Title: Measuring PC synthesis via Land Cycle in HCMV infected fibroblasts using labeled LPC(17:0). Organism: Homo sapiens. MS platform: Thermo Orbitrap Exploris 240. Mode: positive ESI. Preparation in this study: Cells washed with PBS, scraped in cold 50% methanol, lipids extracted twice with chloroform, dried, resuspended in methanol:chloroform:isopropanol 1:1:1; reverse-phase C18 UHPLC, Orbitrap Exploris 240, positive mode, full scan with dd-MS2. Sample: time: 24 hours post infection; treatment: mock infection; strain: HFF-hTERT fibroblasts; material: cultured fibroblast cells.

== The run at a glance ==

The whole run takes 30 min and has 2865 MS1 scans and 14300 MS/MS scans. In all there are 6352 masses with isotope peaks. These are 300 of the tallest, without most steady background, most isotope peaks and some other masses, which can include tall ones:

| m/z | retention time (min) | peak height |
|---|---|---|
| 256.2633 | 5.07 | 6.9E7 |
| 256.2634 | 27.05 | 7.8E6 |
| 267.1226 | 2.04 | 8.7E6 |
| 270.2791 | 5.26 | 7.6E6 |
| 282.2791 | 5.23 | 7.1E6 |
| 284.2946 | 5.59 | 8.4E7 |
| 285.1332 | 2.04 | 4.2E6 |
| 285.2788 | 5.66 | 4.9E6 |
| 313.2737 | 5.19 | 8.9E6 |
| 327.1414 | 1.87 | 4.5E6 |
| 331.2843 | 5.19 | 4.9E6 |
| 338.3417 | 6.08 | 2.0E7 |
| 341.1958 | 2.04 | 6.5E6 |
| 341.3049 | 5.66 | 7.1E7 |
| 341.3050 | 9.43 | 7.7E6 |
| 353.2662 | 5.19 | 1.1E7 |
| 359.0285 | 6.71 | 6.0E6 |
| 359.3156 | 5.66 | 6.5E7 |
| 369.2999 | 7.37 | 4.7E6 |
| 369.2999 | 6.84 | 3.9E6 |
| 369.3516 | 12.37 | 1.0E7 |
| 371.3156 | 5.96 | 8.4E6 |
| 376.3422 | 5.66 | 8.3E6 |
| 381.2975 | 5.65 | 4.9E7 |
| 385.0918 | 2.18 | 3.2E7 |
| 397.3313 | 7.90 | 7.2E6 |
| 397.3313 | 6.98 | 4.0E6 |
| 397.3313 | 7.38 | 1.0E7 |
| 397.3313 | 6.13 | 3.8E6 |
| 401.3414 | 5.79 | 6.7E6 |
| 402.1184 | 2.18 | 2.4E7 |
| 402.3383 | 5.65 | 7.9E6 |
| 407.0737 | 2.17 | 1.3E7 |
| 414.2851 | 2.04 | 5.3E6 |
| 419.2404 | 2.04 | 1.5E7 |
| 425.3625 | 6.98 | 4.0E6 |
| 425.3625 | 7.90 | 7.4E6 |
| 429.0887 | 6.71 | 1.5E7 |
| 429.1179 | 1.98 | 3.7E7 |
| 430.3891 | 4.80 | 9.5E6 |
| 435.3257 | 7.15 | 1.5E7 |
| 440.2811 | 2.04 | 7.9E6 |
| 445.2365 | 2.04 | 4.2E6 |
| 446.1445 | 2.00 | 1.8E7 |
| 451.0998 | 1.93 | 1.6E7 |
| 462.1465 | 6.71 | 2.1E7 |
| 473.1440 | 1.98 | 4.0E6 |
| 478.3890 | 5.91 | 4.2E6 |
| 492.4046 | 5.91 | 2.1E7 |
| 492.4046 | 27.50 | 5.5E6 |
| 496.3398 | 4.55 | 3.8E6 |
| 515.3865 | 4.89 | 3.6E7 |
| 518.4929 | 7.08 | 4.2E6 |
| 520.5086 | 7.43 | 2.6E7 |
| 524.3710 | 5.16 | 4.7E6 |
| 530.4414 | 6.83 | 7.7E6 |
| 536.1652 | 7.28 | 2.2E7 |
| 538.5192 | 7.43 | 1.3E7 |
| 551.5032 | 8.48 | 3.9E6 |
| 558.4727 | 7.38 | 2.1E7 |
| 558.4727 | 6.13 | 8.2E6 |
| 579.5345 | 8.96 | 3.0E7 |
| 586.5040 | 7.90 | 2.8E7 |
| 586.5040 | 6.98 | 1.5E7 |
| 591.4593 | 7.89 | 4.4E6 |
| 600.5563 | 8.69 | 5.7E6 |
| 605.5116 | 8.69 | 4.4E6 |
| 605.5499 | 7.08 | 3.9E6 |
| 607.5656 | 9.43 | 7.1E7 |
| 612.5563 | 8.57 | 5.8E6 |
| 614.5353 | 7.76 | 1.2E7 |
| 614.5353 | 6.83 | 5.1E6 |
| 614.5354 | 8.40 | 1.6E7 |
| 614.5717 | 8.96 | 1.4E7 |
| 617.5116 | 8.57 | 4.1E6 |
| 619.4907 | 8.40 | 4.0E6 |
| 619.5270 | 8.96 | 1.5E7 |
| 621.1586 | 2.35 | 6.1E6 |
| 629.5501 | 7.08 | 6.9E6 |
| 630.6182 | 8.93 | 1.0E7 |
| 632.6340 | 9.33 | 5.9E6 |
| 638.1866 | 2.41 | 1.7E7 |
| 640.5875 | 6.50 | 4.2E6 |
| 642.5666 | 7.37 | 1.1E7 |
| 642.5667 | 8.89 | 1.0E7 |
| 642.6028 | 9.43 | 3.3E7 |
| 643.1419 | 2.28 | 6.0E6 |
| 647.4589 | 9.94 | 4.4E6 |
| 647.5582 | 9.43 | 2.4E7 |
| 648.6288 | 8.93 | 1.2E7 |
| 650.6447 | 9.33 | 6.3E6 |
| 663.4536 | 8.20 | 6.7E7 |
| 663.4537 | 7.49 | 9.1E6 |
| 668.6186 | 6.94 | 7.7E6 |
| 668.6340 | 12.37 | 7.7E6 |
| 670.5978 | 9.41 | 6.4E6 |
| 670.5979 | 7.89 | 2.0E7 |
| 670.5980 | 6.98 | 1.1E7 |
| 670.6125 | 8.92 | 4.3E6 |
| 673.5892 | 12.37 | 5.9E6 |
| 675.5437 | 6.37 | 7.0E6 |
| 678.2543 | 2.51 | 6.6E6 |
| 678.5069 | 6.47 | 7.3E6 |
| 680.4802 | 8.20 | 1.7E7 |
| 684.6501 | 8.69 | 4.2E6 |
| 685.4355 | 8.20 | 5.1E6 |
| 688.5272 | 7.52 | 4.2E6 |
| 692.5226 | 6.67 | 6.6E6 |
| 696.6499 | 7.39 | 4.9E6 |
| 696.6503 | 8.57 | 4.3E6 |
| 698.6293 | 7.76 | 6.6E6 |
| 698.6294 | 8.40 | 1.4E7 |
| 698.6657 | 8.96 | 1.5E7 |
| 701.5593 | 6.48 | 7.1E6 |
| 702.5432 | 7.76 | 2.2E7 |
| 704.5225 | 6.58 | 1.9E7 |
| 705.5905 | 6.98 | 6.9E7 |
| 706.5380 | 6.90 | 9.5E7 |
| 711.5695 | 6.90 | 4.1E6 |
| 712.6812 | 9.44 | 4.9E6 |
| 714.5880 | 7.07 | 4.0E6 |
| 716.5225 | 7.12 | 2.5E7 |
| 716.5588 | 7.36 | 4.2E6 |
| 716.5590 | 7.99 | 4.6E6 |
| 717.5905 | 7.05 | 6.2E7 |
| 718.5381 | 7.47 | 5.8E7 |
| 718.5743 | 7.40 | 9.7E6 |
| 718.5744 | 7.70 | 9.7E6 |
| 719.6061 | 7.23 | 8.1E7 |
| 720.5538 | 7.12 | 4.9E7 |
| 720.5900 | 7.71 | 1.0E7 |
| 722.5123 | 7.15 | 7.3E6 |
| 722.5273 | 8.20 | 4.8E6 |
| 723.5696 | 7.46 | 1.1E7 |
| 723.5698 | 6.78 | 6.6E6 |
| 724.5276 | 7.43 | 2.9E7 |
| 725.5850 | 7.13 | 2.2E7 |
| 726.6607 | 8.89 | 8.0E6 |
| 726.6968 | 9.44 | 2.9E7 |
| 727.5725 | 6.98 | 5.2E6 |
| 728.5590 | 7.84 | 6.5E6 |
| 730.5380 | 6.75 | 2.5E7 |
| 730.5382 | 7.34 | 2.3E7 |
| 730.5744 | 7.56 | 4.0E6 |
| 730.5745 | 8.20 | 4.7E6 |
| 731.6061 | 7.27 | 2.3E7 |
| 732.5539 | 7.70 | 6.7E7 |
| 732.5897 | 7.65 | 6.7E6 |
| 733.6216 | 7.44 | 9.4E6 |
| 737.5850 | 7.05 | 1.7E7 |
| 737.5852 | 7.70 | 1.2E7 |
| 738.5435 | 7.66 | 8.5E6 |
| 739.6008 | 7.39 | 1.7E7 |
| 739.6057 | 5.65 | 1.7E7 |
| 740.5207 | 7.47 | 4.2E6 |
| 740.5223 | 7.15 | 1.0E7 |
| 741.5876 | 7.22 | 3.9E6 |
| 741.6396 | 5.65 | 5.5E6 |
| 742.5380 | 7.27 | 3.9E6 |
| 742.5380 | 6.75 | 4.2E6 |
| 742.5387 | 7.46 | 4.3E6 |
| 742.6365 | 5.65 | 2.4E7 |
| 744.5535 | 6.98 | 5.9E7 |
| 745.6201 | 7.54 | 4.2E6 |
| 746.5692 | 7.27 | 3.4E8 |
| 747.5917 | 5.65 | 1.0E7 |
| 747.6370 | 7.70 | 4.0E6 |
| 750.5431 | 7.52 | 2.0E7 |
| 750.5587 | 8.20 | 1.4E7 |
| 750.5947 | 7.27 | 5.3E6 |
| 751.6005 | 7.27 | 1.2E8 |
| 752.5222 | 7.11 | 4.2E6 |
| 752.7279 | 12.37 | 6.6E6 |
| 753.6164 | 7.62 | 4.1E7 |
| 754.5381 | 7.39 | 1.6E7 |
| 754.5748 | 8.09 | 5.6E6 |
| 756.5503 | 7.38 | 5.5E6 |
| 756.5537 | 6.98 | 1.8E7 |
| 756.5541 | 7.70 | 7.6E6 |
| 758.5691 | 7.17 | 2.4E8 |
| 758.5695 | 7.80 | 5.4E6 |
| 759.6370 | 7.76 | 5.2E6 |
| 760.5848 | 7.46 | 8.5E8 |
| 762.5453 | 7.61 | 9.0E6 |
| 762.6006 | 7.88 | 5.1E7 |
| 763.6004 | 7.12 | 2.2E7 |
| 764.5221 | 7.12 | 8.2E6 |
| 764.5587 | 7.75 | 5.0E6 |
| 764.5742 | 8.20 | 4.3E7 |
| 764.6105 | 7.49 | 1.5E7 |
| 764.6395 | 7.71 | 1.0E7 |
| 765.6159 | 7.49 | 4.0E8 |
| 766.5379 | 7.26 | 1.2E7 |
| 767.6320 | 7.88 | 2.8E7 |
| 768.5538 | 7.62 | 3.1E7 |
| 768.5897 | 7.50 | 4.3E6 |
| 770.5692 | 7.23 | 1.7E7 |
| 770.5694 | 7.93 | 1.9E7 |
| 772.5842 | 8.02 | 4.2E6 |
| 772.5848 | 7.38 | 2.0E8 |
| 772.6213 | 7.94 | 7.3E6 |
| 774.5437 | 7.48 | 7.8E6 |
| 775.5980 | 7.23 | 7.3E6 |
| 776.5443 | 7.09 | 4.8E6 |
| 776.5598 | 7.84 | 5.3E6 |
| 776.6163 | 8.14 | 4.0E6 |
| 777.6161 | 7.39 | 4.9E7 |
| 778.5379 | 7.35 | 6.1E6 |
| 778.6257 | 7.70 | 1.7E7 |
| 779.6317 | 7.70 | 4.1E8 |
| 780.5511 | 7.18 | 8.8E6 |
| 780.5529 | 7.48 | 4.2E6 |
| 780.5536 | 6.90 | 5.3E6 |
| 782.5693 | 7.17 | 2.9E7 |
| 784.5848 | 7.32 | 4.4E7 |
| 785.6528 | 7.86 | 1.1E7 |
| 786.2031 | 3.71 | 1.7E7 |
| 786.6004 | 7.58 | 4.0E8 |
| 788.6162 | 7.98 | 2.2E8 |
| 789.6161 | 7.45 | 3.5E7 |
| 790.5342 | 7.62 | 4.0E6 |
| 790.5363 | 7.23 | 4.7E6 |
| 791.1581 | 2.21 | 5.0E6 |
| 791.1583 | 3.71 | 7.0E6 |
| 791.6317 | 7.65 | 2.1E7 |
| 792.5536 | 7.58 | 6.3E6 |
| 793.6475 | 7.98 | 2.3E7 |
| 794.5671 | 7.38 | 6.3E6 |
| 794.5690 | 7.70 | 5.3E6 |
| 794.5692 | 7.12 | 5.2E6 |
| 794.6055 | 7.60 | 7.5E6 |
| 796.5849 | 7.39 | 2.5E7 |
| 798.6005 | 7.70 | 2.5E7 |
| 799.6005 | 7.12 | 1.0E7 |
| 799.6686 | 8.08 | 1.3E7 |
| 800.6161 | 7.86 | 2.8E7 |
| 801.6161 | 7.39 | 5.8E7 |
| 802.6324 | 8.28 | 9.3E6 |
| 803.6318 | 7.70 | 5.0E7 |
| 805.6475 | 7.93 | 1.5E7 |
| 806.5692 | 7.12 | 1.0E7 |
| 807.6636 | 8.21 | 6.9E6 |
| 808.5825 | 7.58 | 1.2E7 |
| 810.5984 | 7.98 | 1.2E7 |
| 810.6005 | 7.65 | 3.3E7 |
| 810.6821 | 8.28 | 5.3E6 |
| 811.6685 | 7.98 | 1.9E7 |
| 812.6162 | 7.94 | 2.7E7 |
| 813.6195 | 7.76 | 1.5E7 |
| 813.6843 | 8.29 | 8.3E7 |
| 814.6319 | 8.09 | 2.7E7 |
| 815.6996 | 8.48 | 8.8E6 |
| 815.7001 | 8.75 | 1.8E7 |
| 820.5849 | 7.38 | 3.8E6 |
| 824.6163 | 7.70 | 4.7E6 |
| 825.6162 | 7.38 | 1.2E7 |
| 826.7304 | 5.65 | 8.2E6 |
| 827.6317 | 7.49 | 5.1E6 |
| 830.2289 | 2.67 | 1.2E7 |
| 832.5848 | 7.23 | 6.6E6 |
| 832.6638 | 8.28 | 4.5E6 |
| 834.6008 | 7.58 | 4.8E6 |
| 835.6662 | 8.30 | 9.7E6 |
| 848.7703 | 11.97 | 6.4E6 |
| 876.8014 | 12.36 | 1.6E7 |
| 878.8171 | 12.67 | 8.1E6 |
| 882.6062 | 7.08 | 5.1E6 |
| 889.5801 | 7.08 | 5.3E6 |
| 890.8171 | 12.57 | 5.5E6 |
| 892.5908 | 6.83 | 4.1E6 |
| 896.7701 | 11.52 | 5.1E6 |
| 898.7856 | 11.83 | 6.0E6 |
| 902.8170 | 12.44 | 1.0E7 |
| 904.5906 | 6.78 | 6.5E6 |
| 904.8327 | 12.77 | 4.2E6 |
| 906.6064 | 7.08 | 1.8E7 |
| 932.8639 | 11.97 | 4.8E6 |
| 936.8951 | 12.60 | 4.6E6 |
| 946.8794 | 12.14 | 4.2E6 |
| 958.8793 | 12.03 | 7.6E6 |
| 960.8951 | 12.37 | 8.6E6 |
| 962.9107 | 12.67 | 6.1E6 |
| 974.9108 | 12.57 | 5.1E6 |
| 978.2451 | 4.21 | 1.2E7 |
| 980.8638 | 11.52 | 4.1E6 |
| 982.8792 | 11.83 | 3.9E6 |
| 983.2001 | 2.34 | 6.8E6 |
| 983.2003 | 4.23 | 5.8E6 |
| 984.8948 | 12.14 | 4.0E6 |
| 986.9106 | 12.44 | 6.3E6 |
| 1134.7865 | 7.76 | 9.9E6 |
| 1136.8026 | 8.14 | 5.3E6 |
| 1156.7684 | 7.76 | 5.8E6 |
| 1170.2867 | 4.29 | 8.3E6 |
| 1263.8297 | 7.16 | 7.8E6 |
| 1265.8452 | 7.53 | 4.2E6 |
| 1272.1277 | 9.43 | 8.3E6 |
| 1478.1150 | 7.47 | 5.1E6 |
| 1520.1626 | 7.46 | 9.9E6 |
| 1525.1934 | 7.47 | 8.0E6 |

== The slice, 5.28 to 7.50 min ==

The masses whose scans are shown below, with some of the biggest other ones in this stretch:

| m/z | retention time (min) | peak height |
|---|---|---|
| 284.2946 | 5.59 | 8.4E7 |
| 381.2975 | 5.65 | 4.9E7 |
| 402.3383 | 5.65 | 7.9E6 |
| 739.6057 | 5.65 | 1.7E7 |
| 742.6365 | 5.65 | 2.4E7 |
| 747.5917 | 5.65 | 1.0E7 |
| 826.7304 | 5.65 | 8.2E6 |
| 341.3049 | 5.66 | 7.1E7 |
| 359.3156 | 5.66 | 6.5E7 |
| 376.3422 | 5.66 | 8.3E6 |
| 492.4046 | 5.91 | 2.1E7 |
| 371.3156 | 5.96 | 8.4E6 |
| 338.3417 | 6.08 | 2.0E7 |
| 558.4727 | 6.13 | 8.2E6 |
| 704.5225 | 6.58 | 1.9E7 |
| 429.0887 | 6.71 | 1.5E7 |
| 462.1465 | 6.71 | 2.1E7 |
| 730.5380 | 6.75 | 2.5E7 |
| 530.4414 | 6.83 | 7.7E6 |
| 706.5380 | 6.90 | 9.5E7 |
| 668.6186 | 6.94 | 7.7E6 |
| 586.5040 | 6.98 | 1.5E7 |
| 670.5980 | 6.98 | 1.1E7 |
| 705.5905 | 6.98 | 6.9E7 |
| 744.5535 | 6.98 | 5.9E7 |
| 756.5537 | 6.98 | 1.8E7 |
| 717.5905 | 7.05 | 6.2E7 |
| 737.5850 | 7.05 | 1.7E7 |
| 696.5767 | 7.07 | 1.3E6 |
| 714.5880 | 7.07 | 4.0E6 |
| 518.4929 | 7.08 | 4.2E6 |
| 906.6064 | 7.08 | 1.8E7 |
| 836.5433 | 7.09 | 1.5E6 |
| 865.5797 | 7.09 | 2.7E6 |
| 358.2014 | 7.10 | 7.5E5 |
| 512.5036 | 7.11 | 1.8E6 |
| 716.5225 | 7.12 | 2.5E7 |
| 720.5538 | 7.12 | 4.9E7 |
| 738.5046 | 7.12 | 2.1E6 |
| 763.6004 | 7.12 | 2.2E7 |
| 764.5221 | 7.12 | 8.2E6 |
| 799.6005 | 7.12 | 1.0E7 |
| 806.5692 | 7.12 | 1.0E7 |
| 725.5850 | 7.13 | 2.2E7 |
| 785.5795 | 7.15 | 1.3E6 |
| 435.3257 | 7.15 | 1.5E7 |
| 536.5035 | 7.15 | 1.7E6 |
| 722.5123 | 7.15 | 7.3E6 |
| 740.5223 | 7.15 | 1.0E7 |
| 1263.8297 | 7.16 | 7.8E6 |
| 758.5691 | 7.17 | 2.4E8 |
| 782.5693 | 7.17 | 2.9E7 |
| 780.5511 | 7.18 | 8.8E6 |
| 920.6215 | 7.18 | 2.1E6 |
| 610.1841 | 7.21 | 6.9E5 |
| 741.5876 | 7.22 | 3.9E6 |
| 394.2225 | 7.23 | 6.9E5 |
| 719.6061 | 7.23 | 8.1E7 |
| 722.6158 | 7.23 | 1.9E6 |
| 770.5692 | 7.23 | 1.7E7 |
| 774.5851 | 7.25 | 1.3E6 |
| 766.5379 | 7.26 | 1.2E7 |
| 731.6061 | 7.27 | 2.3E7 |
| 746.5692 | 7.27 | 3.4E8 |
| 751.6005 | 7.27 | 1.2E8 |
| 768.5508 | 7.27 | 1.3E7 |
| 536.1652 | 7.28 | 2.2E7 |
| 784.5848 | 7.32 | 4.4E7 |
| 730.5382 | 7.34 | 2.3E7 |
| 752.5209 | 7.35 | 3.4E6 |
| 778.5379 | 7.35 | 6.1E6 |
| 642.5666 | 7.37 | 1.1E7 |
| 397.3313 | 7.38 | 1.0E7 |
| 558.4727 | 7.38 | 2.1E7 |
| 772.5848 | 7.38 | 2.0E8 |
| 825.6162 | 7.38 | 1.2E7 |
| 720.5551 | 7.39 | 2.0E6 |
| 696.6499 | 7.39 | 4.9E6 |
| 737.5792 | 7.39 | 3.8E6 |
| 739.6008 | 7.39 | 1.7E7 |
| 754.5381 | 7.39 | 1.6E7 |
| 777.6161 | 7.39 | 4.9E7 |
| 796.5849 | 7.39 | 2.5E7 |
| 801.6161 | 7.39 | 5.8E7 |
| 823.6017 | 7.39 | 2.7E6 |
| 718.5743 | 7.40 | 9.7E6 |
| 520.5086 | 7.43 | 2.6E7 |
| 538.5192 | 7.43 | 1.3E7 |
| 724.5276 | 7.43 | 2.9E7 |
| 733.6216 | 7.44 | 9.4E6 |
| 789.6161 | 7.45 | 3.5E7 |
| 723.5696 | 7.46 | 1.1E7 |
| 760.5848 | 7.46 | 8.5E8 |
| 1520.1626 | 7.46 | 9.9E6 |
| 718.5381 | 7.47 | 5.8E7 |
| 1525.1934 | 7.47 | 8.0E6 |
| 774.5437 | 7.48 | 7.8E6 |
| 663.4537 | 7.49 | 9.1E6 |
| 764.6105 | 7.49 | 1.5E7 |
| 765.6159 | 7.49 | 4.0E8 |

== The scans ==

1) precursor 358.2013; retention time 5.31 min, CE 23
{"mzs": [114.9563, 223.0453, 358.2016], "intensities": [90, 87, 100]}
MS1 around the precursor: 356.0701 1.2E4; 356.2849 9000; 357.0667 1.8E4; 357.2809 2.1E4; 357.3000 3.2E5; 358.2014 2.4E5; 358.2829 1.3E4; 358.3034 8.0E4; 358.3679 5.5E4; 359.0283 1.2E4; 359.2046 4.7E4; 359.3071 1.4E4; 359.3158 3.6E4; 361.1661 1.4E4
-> Ion formula C21H28NO4+; adduct and structure open. This scan alone may not settle the call.

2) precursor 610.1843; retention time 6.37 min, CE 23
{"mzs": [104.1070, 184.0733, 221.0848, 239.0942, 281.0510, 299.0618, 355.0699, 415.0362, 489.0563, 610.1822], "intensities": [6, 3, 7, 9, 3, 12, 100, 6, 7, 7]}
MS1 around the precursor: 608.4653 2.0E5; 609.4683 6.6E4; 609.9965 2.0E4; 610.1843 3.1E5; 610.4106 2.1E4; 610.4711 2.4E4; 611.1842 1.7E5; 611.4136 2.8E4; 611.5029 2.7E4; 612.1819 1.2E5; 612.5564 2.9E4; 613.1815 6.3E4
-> Reads as siloxane background ion.

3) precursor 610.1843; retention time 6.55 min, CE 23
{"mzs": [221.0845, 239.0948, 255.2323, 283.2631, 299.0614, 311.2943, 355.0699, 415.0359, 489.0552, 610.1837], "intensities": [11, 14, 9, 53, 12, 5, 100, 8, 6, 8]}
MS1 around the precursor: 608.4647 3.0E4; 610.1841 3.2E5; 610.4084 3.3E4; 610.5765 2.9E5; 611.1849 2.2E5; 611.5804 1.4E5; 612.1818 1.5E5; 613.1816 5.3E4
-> Reads as siloxane background ion. The spectrum may be mixed.

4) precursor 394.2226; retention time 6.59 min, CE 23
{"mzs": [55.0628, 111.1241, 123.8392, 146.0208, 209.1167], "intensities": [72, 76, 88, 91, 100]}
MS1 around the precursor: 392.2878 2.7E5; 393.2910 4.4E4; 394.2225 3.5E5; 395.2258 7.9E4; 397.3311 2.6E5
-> Best ion formula, uncertain: C21H32NO6+. This scan alone may not settle the call.

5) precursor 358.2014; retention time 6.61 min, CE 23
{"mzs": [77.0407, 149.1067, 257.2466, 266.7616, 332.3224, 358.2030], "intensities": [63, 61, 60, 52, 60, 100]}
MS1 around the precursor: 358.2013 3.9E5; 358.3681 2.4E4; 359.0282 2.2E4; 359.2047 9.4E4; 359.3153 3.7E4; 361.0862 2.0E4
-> Best ion formula, uncertain: C21H28NO4+. This scan alone may not settle the call.

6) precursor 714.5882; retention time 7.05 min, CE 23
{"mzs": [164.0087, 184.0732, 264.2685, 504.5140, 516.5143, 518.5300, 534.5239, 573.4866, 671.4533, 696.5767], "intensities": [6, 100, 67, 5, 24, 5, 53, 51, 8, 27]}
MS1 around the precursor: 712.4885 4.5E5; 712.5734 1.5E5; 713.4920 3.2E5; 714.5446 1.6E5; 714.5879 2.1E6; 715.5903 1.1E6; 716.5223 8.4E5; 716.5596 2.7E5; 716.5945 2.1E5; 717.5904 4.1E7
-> Fragments are those of a hexosylceramide. Mass fits HexCer 18:1;O2/17:0, C41H79NO8, as [M+H]+.
Peak formulas, by exact mass: 264.2685 C18H34N+; 504.5140 C34H66NO+; 516.5143 C35H66NO+; 518.5300 C35H68NO+; 534.5239 C35H68NO2+; 696.5767 C41H78NO7+

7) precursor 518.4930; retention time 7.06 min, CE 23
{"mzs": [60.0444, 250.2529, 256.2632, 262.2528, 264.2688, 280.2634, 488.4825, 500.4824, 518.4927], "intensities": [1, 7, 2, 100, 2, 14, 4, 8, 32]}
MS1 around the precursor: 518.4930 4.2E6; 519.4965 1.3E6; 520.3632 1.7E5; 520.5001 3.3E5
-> Ion formula C34H64NO2+; adduct and structure open.
Peak formulas, by exact mass: 250.2529 C17H32N+; 262.2528 C18H32N+; 280.2634 C18H34NO+; 488.4825 C33H62NO+; 500.4824 C34H62NO+; 518.4927 C34H64NO2+ (precursor)

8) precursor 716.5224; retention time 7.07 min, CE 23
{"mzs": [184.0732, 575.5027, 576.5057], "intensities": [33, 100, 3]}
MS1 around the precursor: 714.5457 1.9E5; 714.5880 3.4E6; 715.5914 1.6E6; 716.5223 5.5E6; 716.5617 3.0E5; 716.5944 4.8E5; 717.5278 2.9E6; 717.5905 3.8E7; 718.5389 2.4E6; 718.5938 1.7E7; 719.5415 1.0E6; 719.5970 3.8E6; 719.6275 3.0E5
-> Ion formula C39H75NO8P+; adduct and structure open.
Peak formulas, by exact mass: 184.0732 C5H15NO4P+; 575.5027 C37H67O4+

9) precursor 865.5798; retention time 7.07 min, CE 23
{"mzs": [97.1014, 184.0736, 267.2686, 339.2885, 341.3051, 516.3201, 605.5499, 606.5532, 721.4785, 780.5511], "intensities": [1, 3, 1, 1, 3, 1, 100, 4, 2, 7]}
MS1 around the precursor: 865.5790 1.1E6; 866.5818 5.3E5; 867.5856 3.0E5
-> C45H86O13P+; most likely C45H85O13P as [M+H]+. No structure assigned. Class: Glycerophospholipids.
Peak formulas, by exact mass: 605.5499 C39H73O4+

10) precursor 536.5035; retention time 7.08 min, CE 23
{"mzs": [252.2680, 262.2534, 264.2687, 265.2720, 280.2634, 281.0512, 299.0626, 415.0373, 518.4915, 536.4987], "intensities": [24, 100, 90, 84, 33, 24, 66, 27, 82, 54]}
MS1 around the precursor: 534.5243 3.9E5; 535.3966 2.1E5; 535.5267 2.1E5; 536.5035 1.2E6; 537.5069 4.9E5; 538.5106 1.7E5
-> Level 3: Cer 34:2;O2 | C34H65NO3 | [M+H]+. Sum composition; the individual chains are not resolved.
Peak formulas, by exact mass: 252.2680 C17H34N+; 262.2534 C18H32N+; 264.2687 C18H34N+; 280.2634 C18H34NO+; 518.4915 C34H64NO2+; 536.4987 C34H66NO3+ (precursor)

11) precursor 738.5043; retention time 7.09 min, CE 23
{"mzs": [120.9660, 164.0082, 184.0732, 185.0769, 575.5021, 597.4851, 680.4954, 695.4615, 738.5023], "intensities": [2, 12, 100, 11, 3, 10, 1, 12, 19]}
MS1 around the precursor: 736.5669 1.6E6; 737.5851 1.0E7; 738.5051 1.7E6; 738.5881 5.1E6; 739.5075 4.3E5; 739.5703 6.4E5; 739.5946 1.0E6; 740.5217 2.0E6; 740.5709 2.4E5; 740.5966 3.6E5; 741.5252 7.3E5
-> Ion formula C39H74NNaO8P+; adduct and structure open. Another ion of the same compound would help confirm this.
Peak formulas, by exact mass: 164.0082 C2H8NNaO4P+; 695.4615 C37H69NaO8P+; 738.5023 C39H74NNaO8P+ (precursor)

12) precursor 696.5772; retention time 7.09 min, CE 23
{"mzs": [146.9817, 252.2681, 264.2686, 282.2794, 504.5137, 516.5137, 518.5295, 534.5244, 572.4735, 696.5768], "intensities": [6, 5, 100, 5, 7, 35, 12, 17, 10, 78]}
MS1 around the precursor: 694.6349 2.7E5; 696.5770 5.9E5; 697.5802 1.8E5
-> Appears at about the same time as scan 6, and the two masses fit one molecule, C41H79NO8, as [M+H]+ there and [M+H-H2O]+ here. The ion is then C41H78NO7+.
Peak formulas, by exact mass: 252.2681 C17H34N+; 264.2686 C18H34N+; 282.2794 C18H36NO+; 504.5137 C34H66NO+; 516.5137 C35H66NO+; 518.5295 C35H68NO+; 534.5244 C35H68NO2+; 696.5768 C41H78NO7+ (precursor)

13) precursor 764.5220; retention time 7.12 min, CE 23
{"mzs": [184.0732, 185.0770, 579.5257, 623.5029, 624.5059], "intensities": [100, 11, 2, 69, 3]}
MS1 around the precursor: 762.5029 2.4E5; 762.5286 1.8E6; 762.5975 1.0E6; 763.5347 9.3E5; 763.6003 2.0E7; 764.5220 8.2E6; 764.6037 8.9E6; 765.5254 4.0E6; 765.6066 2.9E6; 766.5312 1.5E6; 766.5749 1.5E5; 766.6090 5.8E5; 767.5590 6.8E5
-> Ion formula C43H75NO8P+; adduct and structure open. Class: Glycerophospholipids.
Peak formulas, by exact mass: 184.0732 C5H15NO4P+; 623.5029 C41H67O4+

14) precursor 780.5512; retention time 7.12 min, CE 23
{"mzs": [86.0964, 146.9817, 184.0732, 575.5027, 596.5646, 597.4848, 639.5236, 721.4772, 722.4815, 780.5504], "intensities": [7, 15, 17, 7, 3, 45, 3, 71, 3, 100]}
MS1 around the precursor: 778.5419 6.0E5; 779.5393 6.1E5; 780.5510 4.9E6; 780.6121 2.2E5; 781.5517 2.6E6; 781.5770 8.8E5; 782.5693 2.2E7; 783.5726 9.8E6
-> Ion formula C42H80NNaO8P+; adduct and structure open. Class: Glycerophospholipids.
Peak formulas, by exact mass: 86.0964 C5H12N+; 146.9817 C2H5NaO4P+; 575.5027 C37H67O4+; 721.4772 C39H71NaO8P+; 780.5504 C42H80NNaO8P+ (precursor)

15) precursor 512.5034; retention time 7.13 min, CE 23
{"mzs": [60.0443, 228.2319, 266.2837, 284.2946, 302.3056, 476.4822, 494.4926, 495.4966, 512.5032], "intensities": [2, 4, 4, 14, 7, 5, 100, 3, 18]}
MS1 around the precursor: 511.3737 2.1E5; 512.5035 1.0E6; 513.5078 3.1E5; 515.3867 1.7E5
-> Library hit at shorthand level: Cer 32:0;O2 | C32H65NO3 | [M+H]+.
Peak formulas, by exact mass: 228.2319 C14H30NO+; 266.2837 C18H36N+; 284.2946 C18H38NO+; 302.3056 C18H40NO2+; 476.4822 C32H62NO+; 494.4926 C32H64NO2+; 512.5032 C32H66NO3+ (precursor)

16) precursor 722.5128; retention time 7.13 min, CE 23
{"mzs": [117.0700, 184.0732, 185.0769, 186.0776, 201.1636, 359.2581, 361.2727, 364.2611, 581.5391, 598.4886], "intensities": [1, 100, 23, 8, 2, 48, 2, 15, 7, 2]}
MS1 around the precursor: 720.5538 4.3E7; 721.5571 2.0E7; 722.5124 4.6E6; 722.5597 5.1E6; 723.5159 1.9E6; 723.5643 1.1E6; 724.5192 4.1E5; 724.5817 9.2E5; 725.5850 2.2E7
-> Ion formula C41H73NO7P+; adduct and structure open. Class: Glycerophospholipids.
Peak formulas, by exact mass: 184.0732 C5H15NO4P+; 359.2581 C23H35O3+; 364.2611 C18H39NO4P+

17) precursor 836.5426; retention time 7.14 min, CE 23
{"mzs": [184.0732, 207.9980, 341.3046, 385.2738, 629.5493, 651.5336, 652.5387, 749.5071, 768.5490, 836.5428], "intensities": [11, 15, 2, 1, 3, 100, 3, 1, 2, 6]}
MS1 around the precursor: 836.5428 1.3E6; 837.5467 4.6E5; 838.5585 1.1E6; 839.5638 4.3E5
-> C46H79NO10P+; most likely C46H78NO10P as [M+H]+. No structure assigned. Class: Glycerophospholipids.
Peak formulas, by exact mass: 184.0732 C5H15NO4P+; 836.5428 C46H79NO10P+ (precursor)

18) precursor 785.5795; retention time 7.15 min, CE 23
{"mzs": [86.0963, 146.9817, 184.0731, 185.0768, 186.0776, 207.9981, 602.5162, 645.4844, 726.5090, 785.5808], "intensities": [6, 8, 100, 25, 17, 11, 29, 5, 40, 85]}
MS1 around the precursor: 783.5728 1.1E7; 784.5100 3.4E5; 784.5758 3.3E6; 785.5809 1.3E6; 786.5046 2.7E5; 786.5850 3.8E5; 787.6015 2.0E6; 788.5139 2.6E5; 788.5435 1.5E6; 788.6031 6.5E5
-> Best ion formula, uncertain: C43H82N2O8P+.
Peak formulas, by exact mass: 86.0963 C5H12N+; 184.0731 C5H15NO4P+; 602.5162 C41H66N2O+•; 645.4844 C36H70O7P+; 785.5808 C43H82N2O8P+ (precursor)

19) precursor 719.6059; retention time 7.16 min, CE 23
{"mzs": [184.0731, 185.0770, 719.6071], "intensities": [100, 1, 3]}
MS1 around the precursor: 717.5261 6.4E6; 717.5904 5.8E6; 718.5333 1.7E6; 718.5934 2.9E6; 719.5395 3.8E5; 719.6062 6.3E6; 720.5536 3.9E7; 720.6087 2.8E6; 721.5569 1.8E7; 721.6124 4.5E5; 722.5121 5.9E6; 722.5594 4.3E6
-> Lipid SM 35:0;O2 (C40H83N2O6P, [M+H]+); chains and positions are not fixed.
Peak formulas, by exact mass: 184.0731 C5H15NO4P+; 719.6071 C40H84N2O6P+ (precursor)

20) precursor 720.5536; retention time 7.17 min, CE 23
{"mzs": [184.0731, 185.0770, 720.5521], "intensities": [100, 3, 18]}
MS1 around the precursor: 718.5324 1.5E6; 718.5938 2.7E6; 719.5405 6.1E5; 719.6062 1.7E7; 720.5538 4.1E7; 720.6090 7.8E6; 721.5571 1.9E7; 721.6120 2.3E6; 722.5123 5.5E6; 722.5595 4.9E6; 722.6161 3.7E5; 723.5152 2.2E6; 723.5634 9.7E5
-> Lipid PC 31:0 (C39H78NO8P, [M+H]+); chains and positions are not fixed.
Peak formulas, by exact mass: 184.0731 C5H15NO4P+; 720.5521 C39H79NO8P+ (precursor)

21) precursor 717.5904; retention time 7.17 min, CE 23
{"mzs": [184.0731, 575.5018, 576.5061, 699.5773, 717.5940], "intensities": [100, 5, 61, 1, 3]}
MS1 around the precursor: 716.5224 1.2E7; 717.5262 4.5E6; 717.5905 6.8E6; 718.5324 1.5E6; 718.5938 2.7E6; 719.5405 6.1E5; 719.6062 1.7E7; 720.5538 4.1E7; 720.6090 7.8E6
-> C40H82N2O6P+; most likely C40H81N2O6P as [M+H]+. No structure assigned. Class: Sphingolipids.
Peak formulas, by exact mass: 184.0731 C5H15NO4P+; 717.5940 C40H82N2O6P+ (precursor)

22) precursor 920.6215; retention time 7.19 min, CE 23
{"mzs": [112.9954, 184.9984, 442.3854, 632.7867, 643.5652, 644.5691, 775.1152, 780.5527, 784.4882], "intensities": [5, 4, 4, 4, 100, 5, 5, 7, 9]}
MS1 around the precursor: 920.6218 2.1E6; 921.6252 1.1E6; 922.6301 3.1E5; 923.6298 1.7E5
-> phosphatidylinositol; PI 39:3; C48H87O13P; [M+NH4]+. Sum composition; the individual chains are not resolved.
Peak formulas, by exact mass: 643.5652 C42H75O4+

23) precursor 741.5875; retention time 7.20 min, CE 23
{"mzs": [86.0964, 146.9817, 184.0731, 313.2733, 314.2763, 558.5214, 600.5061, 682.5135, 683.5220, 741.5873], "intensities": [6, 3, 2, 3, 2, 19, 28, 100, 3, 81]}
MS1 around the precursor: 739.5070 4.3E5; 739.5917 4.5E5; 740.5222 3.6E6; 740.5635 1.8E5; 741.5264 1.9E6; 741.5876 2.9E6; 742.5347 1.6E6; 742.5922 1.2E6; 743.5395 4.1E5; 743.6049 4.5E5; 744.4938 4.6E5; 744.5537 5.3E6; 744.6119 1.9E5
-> Elutes with scan 19, and together they fit one molecule, C40H83N2O6P, as [M+H]+ there and [M+Na]+ here. So this ion is probably C40H83N2NaO6P+.
Peak formulas, by exact mass: 86.0964 C5H12N+; 558.5214 C35H69NNaO2+; 682.5135 C37H74NNaO6P+; 741.5873 C40H83N2NaO6P+ (precursor)

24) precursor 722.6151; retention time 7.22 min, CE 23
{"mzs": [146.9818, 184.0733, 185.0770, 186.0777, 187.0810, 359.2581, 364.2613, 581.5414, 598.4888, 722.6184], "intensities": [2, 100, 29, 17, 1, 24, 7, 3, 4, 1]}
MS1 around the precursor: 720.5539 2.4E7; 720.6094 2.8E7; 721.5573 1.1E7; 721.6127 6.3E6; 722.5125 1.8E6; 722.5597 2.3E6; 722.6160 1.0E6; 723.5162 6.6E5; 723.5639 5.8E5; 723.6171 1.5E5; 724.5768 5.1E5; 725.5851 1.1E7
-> Best ion formula, uncertain: C39H85N3O6P+. Another ion of the same compound would help confirm this. The spectrum may be mixed.
Peak formulas, by exact mass: 184.0733 C5H15NO4P+; 359.2581 C23H35O3+; 364.2613 C18H39NO4P+; 722.6184 C39H85N3O6P+ (precursor)

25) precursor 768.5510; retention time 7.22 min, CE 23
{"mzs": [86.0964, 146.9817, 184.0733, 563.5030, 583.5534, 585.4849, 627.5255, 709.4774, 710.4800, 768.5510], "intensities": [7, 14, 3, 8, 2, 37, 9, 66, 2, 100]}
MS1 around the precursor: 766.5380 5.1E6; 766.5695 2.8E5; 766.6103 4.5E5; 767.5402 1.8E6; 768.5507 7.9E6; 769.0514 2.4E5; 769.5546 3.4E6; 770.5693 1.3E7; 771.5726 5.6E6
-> Lipid PC 33:1 (C41H80NO8P, [M+Na]+); chains and positions are not fixed.
Peak formulas, by exact mass: 86.0964 C5H12N+; 146.9817 C2H5NaO4P+; 563.5030 C36H67O4+; 585.4849 C36H66NaO4+; 709.4774 C38H71NaO8P+; 768.5510 C41H80NNaO8P+ (precursor)

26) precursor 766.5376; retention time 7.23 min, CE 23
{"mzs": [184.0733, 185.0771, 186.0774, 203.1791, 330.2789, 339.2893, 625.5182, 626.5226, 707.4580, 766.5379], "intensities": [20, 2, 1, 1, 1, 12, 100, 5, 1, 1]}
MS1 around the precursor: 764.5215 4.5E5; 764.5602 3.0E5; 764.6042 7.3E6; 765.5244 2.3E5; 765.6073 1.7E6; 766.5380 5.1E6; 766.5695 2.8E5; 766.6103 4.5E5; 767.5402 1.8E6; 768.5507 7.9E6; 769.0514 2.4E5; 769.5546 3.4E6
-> Ion formula C43H77NO8P+; adduct and structure open. Class: Glycerophospholipids.
Peak formulas, by exact mass: 184.0733 C5H15NO4P+; 339.2893 C21H39O3+; 625.5182 C41H69O4+; 766.5379 C43H77NO8P+ (precursor)

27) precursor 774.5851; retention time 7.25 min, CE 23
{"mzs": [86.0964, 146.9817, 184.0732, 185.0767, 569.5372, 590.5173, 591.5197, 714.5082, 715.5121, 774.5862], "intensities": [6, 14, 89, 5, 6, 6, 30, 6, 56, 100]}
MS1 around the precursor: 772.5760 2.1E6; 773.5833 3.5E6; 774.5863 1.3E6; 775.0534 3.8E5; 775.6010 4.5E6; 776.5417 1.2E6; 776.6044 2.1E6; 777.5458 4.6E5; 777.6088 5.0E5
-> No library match. Formula: undetermined. Neutral losses: C3H9N to 715.5121.

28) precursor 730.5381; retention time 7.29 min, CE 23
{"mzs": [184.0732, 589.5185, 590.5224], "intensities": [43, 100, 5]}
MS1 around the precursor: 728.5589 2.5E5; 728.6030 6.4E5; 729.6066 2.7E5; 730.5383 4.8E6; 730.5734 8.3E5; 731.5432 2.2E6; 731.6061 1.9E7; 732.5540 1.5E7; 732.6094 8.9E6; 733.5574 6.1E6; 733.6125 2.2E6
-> Ion formula C40H77NO8P+; adduct and structure open. Class: Glycerophospholipids.
Peak formulas, by exact mass: 184.0732 C5H15NO4P+; 589.5185 C38H69O4+

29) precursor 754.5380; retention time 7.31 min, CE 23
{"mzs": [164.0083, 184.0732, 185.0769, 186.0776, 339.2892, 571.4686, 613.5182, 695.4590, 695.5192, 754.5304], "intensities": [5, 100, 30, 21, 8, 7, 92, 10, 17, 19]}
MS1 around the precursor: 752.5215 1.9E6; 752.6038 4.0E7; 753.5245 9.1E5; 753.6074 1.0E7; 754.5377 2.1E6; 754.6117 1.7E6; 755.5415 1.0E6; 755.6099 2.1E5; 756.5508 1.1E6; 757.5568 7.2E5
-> Ion formula C42H77NO8P+; adduct and structure open. Class: Glycerophospholipids.
Peak formulas, by exact mass: 184.0732 C5H15NO4P+; 339.2892 C21H39O3+; 613.5182 C40H69O4+; 754.5304 C42H77NO8P+ (precursor)

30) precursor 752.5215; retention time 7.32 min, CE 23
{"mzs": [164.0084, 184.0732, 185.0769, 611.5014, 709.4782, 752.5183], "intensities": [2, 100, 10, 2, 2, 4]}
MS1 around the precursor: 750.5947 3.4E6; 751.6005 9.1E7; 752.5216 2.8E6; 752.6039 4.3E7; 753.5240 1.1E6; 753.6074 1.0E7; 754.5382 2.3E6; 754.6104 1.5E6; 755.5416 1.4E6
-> Ion formula C40H76NNaO8P+; adduct and structure open. Class: Glycerophospholipids. Another ion of the same compound would help confirm this.

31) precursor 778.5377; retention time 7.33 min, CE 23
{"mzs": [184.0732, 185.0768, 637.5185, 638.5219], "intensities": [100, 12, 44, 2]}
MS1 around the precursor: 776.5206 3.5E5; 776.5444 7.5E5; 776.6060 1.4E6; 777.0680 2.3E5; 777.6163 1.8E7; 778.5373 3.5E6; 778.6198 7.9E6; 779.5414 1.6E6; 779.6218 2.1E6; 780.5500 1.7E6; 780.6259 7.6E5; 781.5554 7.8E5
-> Ion formula C44H77NO8P+; adduct and structure open.
Peak formulas, by exact mass: 184.0732 C5H15NO4P+; 637.5185 C42H69O4+

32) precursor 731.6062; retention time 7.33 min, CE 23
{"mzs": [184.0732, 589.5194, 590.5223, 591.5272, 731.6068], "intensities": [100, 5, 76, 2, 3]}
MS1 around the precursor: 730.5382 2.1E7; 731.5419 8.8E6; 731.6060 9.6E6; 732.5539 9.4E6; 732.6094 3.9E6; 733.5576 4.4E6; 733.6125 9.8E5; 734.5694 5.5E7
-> Ion formula C41H84N2O6P+; adduct and structure open. Class: Sphingolipids.
Peak formulas, by exact mass: 184.0732 C5H15NO4P+; 731.6068 C41H84N2O6P+ (precursor)

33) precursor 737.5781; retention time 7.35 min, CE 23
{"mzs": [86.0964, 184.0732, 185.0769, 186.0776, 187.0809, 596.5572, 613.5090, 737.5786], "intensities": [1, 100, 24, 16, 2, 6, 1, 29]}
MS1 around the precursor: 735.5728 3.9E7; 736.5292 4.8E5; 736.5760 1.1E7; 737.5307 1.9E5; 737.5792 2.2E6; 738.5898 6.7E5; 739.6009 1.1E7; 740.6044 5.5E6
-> Ion formula C39H82N2O8P+; adduct and structure open. Another ion of the same compound would help confirm this.
Peak formulas, by exact mass: 184.0732 C5H15NO4P+; 737.5786 C39H82N2O8P+ (precursor)

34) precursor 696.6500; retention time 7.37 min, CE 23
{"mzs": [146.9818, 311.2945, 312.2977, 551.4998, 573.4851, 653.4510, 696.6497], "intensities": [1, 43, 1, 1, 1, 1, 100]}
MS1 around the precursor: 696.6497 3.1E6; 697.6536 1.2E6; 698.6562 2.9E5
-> Best ion formula, uncertain: C43H86NO5+.
Peak formulas, by exact mass: 311.2945 C20H39O2+; 696.6497 C43H86NO5+ (precursor)
Possible structures for C43H86NO5 [M]+ (probability): 27% 2-hydroxyethyl-methyl-bis(2-octadecanoyloxyethyl)azanium, CCCCCCCCCCCCCCCCCC(=O)OCC[N+](C)(CCO)CCOC(=O)CCCCCCCCCCCCCCCCC; 73% something else

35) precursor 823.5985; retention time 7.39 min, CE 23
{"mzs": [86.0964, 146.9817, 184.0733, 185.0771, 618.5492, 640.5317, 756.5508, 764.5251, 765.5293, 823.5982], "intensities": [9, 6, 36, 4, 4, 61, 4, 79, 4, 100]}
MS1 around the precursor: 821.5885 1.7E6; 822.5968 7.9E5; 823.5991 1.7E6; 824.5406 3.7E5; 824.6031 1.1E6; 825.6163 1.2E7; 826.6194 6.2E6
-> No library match. Formula: undetermined. Neutral losses: C3H9N to 764.5251.

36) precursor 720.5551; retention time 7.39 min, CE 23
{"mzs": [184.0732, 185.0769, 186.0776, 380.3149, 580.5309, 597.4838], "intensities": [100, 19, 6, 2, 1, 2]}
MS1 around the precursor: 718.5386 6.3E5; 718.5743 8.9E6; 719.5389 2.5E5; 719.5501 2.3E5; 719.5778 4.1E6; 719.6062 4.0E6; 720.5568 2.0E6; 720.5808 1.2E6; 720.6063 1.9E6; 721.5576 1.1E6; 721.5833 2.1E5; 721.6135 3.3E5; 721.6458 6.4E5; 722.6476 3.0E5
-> Lipid PC 31:0 (C39H78NO8P, [M+H]+); chains and positions are not fixed.
Peak formulas, by exact mass: 184.0732 C5H15NO4P+

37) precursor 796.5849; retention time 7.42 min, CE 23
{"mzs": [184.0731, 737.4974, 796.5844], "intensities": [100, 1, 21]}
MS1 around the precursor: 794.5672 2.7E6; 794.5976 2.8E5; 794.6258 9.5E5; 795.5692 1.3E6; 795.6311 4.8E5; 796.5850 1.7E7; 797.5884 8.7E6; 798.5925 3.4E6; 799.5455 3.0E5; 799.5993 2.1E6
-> C45H83NO8P+; most likely C45H82NO8P as [M+H]+. No structure assigned. Class: Glycerophospholipids.
Peak formulas, by exact mass: 184.0731 C5H15NO4P+; 796.5844 C45H83NO8P+ (precursor)

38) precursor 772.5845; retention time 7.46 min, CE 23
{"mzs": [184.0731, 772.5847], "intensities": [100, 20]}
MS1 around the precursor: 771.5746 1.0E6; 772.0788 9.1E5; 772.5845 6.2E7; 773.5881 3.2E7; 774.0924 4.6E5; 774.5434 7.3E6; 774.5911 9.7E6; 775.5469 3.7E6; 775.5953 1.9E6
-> C43H83NO8P+; most likely C43H82NO8P as [M+H]+. No structure assigned. Class: Glycerophospholipids. This scan alone may not settle the call.
Peak formulas, by exact mass: 184.0731 C5H15NO4P+; 772.5847 C43H83NO8P+ (precursor)

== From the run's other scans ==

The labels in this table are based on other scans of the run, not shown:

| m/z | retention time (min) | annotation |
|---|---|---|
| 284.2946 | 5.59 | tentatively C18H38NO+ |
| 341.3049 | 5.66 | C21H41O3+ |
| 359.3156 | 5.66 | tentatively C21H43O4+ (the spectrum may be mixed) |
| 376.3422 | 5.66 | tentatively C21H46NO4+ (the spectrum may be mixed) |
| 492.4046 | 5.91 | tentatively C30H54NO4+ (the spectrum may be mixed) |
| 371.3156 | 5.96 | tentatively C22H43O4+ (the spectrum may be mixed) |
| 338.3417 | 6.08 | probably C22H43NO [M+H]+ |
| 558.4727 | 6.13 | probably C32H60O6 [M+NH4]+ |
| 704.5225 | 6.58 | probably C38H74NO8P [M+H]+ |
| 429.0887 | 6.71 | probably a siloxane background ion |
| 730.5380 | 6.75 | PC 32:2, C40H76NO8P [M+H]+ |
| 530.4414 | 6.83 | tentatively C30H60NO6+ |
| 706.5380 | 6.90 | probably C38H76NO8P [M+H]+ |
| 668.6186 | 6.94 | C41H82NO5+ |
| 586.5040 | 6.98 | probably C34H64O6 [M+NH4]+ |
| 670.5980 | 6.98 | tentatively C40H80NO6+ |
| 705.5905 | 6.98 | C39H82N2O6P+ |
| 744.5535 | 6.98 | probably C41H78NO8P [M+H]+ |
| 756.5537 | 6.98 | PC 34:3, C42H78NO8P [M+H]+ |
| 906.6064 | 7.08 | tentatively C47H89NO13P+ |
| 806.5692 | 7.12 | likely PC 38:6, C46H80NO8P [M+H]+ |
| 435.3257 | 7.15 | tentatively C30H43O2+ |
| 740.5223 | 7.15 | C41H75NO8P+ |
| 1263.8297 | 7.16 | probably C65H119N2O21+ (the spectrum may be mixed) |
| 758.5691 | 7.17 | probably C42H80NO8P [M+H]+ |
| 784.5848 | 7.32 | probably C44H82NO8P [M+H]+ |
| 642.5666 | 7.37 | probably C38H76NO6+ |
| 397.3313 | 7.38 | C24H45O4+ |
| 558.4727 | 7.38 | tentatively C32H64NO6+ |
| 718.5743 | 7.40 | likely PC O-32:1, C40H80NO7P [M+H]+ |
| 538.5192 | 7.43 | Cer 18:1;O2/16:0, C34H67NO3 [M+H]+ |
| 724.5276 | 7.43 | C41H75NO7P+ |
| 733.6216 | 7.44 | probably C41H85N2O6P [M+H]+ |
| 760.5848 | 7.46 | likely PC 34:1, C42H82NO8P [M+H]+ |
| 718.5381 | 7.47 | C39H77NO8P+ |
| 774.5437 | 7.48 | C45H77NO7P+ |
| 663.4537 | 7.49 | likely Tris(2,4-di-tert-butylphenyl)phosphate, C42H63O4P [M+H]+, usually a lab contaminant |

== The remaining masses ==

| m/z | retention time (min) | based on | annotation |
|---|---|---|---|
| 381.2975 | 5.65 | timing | probably [M+Na]+ of the molecule that gives 359.3156 (tentatively C21H42O4) |
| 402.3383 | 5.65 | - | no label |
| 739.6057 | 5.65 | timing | probably [2M+Na]+ of the molecule that gives 359.3156 (tentatively C21H42O4) |
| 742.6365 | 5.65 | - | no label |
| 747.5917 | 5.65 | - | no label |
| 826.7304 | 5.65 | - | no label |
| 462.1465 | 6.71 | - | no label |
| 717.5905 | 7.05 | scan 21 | probably C40H81N2O6P [M+H]+ |
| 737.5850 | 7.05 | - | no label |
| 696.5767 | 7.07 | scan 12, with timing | probably [M+H-H2O]+ of the molecule that gives 714.5880 (HexCer 18:1;O2/17:0) |
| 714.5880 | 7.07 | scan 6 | HexCer 18:1;O2/17:0, C41H79NO8 [M+H]+ |
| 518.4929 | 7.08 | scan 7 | C34H64NO2+ |
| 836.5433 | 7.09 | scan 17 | probably C46H78NO10P [M+H]+ |
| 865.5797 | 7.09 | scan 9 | probably C45H85O13P [M+H]+ |
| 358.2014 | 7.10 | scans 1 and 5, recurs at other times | probably C21H28NO4+ (perhaps background, or a peak's tail) |
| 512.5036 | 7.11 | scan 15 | putatively Cer 32:0;O2, C32H65NO3 [M+H]+ |
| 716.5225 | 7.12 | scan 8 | C39H75NO8P+ |
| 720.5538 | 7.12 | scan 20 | PC 31:0, C39H78NO8P [M+H]+ |
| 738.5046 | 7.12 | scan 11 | probably C39H74NNaO8P+ |
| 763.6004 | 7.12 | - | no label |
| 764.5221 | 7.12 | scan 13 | C43H75NO8P+ |
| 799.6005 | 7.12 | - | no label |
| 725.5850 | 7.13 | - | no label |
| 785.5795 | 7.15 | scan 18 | tentatively C43H82N2O8P+ |
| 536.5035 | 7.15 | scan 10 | Cer 34:2;O2, C34H65NO3 [M+H]+ |
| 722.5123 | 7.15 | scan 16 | C41H73NO7P+ |
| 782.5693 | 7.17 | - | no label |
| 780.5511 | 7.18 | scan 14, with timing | probably [M+Na]+ of the molecule that gives 758.5691 (C42H80NO8P) |
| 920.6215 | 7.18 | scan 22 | PI 39:3, C48H87O13P [M+NH4]+ |
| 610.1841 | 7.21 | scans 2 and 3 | probably a siloxane background ion |
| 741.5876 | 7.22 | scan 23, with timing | probably [M+Na]+ of the molecule that gives 719.6061 (SM 35:0;O2) |
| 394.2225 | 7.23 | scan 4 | tentatively C21H32NO6+ |
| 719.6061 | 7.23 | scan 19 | SM 35:0;O2, C40H83N2O6P [M+H]+ |
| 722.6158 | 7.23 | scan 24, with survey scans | probably an isotope peak of 719.6061, and not the ion that its scan alone suggests |
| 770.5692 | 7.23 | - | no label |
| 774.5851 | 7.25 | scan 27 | no label |
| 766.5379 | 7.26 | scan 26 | C43H77NO8P+ |
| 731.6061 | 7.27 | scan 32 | C41H84N2O6P+ |
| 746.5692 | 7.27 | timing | probably [M+H]+ of the molecule that gives 768.5508 (PC 33:1) |
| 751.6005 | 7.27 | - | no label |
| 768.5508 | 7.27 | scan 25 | PC 33:1, C41H80NO8P [M+Na]+ |
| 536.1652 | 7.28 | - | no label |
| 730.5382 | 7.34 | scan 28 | C40H77NO8P+ |
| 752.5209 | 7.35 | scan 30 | probably C40H76NNaO8P+ |
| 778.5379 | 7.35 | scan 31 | C44H77NO8P+ |
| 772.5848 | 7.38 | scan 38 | probably C43H82NO8P [M+H]+ |
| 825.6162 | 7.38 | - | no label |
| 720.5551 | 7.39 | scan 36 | PC 31:0, C39H78NO8P [M+H]+ |
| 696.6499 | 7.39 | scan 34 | tentatively C43H86NO5+ |
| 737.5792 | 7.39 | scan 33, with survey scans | probably an isotope peak of 734.5693, and not the ion that its scan alone suggests |
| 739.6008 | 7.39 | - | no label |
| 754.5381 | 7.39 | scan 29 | C42H77NO8P+ |
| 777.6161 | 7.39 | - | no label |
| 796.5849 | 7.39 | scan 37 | probably C45H82NO8P [M+H]+ |
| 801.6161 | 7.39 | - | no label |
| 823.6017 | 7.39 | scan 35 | no label |
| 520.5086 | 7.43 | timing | probably [M+H-H2O]+ of the molecule that gives 538.5192 (Cer 18:1;O2/16:0) |
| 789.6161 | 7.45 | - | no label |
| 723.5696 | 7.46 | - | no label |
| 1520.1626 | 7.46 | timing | probably [2M+H]+ of the molecule that gives 760.5848 (likely PC 34:1) |
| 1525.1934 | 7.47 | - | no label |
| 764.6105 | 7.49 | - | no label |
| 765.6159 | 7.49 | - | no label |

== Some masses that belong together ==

- At 5.66 min, 3 masses probably come from one molecule, C21H42O4: 359.3156 [M+H]+, 381.2975 [M+Na]+ and 739.6057 [2M+Na]+.
- At 7.07 min, 2 masses probably come from one molecule, HexCer 18:1;O2/17:0 (C41H79NO8): 714.5880 [M+H]+ and 696.5767 [M+H-H2O]+.
- At 7.17 min, 2 masses probably come from one molecule, C42H80NO8P: 758.5691 [M+H]+ and 780.5511 [M+Na]+.
- At 7.23 min, 2 masses probably come from one molecule, SM 35:0;O2 (C40H83N2O6P): 719.6061 [M+H]+ and 741.5876 [M+Na]+.
- At 7.27 min, 2 masses probably come from one molecule, PC 33:1 (C41H80NO8P): 768.5508 [M+Na]+ and 746.5692 [M+H]+.
- At 7.43 min, 2 masses probably come from one molecule, Cer 18:1;O2/16:0 (C34H67NO3): 538.5192 [M+H]+ and 520.5086 [M+H-H2O]+.
- At 7.46 min, 2 masses probably come from one molecule, likely PC 34:1 (C42H82NO8P): 760.5848 [M+H]+ and 1520.1626 [2M+H]+.